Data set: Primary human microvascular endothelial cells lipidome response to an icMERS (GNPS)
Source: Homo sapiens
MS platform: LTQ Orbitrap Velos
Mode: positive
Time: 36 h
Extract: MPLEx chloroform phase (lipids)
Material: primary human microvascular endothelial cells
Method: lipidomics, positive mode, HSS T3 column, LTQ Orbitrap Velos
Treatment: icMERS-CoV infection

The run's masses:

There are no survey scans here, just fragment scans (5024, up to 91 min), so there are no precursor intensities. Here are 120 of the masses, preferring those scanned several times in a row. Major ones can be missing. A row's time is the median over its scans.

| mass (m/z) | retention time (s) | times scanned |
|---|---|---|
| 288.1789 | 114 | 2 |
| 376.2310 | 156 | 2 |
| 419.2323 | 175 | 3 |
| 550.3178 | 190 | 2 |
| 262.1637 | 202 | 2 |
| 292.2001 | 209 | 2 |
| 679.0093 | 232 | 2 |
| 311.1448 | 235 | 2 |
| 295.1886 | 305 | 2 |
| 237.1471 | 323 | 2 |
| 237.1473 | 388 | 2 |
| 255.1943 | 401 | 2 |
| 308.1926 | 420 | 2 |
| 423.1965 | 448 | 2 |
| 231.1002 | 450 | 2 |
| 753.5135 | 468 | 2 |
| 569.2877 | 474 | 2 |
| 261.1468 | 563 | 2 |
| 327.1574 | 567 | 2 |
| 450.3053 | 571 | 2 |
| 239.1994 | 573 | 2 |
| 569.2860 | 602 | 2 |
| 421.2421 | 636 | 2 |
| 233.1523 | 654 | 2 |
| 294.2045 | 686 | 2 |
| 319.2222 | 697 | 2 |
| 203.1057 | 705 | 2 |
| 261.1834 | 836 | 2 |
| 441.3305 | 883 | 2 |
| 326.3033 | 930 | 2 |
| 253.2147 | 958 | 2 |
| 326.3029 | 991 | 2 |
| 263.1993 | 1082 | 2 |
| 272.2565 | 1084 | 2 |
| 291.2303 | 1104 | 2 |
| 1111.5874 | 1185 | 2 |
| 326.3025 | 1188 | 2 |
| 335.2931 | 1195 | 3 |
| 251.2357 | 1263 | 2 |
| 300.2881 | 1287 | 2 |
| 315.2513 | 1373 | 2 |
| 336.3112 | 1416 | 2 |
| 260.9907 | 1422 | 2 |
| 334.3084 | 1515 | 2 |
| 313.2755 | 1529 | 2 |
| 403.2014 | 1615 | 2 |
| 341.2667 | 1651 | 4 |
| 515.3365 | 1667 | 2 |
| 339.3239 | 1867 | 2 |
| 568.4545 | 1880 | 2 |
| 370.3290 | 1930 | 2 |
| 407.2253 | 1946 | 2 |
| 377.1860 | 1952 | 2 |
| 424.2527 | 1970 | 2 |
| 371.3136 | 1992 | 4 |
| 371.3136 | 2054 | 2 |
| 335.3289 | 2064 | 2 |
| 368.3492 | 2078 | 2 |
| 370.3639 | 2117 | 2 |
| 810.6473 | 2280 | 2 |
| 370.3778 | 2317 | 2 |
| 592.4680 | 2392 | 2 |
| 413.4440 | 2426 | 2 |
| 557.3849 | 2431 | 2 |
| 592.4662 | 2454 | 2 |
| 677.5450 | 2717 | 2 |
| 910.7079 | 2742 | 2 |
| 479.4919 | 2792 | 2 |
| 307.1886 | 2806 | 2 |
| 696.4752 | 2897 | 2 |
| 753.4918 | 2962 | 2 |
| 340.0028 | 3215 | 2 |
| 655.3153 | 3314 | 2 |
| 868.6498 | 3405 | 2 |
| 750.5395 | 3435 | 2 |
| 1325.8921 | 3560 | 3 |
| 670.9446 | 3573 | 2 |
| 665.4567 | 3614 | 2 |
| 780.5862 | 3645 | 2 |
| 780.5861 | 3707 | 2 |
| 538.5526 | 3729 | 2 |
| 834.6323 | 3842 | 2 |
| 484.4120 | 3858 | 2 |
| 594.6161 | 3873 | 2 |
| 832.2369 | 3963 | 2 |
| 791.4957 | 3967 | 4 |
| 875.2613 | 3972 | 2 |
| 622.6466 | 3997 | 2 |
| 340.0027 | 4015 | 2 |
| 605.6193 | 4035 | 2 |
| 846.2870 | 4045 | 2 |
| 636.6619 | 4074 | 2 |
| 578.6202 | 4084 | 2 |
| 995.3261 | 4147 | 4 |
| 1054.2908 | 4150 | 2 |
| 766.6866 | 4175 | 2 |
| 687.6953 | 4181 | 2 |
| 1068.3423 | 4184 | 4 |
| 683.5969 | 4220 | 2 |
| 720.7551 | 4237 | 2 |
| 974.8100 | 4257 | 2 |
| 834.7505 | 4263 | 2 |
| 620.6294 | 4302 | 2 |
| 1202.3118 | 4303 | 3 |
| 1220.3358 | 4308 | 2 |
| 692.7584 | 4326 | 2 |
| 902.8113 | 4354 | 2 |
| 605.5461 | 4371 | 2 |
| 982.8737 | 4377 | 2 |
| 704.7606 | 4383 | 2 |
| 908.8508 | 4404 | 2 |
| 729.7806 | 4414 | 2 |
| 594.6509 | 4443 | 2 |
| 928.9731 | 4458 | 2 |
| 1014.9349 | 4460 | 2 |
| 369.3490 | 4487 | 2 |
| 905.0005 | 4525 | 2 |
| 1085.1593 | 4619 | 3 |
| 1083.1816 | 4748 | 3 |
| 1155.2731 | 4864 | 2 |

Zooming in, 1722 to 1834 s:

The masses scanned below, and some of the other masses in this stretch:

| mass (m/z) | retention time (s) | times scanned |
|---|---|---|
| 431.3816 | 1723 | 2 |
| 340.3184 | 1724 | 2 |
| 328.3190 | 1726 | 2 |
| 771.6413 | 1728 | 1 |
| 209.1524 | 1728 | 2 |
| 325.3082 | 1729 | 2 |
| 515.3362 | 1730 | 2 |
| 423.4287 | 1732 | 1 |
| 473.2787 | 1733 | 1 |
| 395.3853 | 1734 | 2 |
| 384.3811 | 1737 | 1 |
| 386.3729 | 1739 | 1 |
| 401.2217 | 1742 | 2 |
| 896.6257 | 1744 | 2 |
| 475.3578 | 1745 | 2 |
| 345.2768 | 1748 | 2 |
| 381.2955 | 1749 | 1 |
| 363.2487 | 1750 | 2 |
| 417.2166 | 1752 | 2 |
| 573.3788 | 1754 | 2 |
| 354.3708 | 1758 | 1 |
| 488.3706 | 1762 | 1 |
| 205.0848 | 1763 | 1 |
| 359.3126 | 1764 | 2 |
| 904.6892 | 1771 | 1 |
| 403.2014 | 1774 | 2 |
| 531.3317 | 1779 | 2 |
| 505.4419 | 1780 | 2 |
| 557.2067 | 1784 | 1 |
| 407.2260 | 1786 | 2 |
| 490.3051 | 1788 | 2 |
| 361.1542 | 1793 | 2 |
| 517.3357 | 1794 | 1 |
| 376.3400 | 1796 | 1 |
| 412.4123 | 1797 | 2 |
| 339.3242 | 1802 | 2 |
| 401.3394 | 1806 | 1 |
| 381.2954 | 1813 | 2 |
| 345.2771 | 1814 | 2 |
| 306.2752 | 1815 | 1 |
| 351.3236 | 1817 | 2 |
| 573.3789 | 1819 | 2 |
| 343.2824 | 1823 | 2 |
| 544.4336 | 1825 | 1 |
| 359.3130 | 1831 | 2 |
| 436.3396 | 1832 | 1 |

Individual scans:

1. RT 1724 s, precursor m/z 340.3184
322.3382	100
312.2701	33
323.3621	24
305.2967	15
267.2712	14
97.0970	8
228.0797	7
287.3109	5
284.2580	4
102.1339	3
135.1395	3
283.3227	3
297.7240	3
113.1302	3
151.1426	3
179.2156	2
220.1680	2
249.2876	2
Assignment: The ion is C21H42NO2+. This scan alone may not settle the call. Much of the strong signal is not assigned to this ion.

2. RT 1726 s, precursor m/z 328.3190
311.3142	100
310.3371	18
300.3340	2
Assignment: The ion is C20H42NO2+. This scan alone may not settle the call. Much of the strong signal is not assigned to this ion.

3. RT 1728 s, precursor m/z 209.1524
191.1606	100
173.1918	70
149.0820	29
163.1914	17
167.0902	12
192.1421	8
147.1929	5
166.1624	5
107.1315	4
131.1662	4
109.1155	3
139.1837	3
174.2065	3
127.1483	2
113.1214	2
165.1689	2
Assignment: The ion is C13H21O2+. This scan alone may not settle the call. Much of the strong signal is not assigned to this ion.

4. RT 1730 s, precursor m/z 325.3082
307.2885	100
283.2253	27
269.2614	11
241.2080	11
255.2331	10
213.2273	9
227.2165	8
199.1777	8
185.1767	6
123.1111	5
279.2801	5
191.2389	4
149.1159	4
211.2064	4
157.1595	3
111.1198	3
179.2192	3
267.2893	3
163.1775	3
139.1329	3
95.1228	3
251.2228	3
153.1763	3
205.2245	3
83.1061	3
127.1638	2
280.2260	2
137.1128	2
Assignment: The ion is C21H41O2+. This scan alone may not settle the call. Much of the strong signal is not assigned to this ion.

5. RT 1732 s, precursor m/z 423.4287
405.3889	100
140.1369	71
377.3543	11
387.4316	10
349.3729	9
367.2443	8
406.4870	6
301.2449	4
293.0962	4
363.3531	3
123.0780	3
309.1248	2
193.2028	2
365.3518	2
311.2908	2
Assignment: Best ion formula, uncertain: C27H55N2O+. This scan alone may not settle the call. Much of the strong signal is not assigned to this ion.

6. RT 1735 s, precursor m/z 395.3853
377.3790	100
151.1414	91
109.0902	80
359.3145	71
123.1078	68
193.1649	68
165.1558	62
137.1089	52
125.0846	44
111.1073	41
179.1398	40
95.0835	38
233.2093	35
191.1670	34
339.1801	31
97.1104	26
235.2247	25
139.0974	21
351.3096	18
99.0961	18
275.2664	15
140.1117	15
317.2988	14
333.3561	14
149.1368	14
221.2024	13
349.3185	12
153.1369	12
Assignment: The ion is C26H51O2+. This scan alone may not settle the call. Much of the strong signal is not assigned to this ion.

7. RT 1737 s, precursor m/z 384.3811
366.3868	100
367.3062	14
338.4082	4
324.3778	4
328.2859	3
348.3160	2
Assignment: The ion is C24H50NO2+. Much of the strong signal is not assigned to this ion.

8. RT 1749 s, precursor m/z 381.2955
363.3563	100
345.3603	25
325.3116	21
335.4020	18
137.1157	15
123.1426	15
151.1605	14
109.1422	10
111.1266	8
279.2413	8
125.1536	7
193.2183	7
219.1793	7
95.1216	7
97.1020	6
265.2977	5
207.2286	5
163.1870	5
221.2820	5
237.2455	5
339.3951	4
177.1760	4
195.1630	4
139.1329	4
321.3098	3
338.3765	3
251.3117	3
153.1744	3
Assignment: Best ion formula, uncertain: C21H42NaO4+. This scan alone may not settle the call.

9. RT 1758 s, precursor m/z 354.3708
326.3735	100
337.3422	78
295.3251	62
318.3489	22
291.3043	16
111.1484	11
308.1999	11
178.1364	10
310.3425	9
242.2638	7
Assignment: Best ion formula, uncertain: C23H48NO+.

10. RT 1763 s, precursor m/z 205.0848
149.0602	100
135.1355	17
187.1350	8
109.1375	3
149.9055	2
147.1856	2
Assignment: Best ion formula, uncertain: C12H13O3+. This scan alone may not settle the call.

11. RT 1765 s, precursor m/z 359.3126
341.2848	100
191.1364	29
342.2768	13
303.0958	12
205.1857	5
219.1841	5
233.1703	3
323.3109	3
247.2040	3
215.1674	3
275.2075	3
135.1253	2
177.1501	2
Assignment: Best ion formula, uncertain: C21H43O4+. Another ion of the same compound would help confirm this. Much of the strong signal is not assigned to this ion.

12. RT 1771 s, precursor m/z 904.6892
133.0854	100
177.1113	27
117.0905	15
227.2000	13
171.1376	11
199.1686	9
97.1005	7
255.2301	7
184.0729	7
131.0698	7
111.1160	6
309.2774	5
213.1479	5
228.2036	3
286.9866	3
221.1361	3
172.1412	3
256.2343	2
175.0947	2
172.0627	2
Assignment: Tentatively CCCCCCCCCCCCCCCCCCOCCOCCOCCOCCOCCOCCOCCOCCOCCOCCOCCOCCOCCOCCO or a related isomer (C46H94O15, [M+NH4]+).
Peak formulas, by exact mass:
97.1005: C7H13+
111.1160: C8H15+
117.0905: C6H13O2+
131.0698: C6H11O3+
133.0854: C6H13O3+
171.1376: C10H19O2+
177.1113: C8H17O4+
199.1686: C12H23O2+
213.1479: C12H21O3+
227.2000: C14H27O2+
255.2301: C16H31O2+
309.2774: C20H37O2+

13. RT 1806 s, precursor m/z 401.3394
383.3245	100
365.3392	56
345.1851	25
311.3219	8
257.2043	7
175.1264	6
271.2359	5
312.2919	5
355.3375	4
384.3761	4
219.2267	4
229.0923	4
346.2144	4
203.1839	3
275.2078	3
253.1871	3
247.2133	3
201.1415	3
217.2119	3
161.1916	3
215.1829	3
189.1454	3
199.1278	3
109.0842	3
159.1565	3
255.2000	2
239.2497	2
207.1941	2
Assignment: C27H45O2+; most likely C27H44O2 as [M+H]+. No structure assigned.

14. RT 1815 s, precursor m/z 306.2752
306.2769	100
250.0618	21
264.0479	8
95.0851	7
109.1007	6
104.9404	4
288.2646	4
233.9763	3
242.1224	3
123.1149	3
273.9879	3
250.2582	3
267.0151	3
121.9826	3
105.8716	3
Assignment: Precursor loses H2O to 288.2646. By mass alone: 95.0851 C7H11+.

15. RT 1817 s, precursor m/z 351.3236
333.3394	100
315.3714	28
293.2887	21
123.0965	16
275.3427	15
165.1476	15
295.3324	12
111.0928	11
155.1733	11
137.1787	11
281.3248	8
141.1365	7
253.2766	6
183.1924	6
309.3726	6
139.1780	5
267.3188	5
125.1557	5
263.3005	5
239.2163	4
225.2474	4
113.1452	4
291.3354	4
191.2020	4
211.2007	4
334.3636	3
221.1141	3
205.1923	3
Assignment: The ion is C23H43O2+. This scan alone may not settle the call. Much of the strong signal is not assigned to this ion.

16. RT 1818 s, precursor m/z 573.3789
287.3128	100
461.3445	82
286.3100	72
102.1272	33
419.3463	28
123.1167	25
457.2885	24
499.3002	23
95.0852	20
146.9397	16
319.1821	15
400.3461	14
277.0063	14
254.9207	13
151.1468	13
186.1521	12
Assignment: By mass alone: 151.1468 C11H19+, 123.1167 C9H15+, 102.1272 C6H16N+, 95.0852 C7H11+.

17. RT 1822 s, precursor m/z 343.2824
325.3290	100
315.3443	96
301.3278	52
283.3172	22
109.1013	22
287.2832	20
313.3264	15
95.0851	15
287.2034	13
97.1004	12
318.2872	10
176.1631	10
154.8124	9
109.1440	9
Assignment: By mass alone: 109.1013 C8H13+, 97.1004 C7H13+, 95.0851 C7H11+.

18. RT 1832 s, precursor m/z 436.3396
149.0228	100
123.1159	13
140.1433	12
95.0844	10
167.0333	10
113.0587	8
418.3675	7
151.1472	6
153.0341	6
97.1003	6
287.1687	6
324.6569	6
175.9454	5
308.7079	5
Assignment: The ion is C26H46NO4+.
Structure candidates for C26H42O4 [M+NH4]+, most likely first:
Dinonyl phthalate, CCCCCCCCCOC(=O)c1ccccc1C(=O)OCCCCCCCCC: 0.11
2-octadecoxycarbonylbenzoic acid, CCCCCCCCCCCCCCCCCCOC(=O)c1ccccc1C(=O)O: 0.06
bis(2-ethylheptyl) benzene-1,2-dicarboxylate, CCCCCC(CC)COC(=O)c1ccccc1C(=O)OCC(CC)CCCCC: 0.05
Octyl decyl phthalate, CCCCCCCCCCOC(=O)c1ccccc1C(=O)OCCCCCCCC: 0.04
2-(16-methylheptadecan-7-yloxycarbonyl)benzoic acid, CCCCCCC(CCCCCCCCC(C)C)OC(=O)c1ccccc1C(=O)O: 0.04
not listed: 0.70
Peak formulas, by exact mass:
95.0844: C7H11+
97.1003: C7H13+
113.0587: C6H9O2+
123.1159: C9H15+
149.0228: C8H5O3+
151.1472: C11H19+
167.0333: C8H7O4+

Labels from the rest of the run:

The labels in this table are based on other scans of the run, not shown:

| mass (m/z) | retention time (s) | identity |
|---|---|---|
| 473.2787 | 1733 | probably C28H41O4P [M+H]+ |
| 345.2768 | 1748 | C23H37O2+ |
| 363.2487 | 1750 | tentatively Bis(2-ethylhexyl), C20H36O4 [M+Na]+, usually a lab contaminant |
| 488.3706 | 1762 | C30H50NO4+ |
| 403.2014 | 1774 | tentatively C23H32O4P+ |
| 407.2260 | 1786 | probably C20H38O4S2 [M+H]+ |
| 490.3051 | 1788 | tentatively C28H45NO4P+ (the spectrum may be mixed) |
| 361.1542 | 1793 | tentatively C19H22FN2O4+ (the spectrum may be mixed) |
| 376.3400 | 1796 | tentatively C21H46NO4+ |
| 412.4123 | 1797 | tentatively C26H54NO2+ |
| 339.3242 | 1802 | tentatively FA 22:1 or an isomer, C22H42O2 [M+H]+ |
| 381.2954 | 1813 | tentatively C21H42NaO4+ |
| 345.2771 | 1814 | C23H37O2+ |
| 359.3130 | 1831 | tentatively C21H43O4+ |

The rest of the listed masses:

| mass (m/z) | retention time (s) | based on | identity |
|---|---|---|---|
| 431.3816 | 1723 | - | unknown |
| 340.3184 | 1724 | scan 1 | probably C21H42NO2+ (the spectrum may be mixed) |
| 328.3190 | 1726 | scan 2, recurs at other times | probably C20H42NO2+ (the spectrum may be mixed) (perhaps background, or a peak's tail) |
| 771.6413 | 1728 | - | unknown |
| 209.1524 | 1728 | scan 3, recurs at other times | probably C13H21O2+ (the spectrum may be mixed) (perhaps background, or a peak's tail) |
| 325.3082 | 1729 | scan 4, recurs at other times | probably C21H41O2+ (the spectrum may be mixed) (perhaps background, or a peak's tail) |
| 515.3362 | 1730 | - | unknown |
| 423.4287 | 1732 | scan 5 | tentatively C27H55N2O+ (the spectrum may be mixed) |
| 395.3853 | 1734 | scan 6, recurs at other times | probably C26H51O2+ (the spectrum may be mixed) (perhaps background, or a peak's tail) |
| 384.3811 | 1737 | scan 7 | probably C24H50NO2+ (the spectrum may be mixed) |
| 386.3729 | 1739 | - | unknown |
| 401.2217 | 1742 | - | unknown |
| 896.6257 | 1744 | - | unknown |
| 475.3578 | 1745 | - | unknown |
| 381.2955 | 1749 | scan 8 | tentatively C21H42NaO4+ |
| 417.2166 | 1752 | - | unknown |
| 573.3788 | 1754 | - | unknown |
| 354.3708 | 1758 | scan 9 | tentatively C23H48NO+ |
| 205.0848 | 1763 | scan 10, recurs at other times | tentatively C12H13O3+ (perhaps background, or a peak's tail) |
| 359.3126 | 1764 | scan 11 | tentatively C21H43O4+ (the spectrum may be mixed) |
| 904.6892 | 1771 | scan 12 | tentatively CCCCCCCCCCCCCCCCCCOCCOCCOCCOCCOCCOCCOCCOCCOCCOCCOCCOCCOCCOCCO or an isomer, C46H94O15 [M+NH4]+, usually a lab contaminant |
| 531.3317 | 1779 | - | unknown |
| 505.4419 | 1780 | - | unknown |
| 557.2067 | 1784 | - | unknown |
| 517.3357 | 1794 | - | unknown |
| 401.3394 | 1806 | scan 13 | probably C27H44O2 [M+H]+ |
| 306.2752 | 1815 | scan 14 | unknown |
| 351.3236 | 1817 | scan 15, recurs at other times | probably C23H43O2+ (the spectrum may be mixed) (perhaps background, or a peak's tail) |
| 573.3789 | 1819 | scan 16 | unknown |
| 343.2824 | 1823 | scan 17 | unknown |
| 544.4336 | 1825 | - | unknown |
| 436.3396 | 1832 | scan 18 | C26H46NO4+ |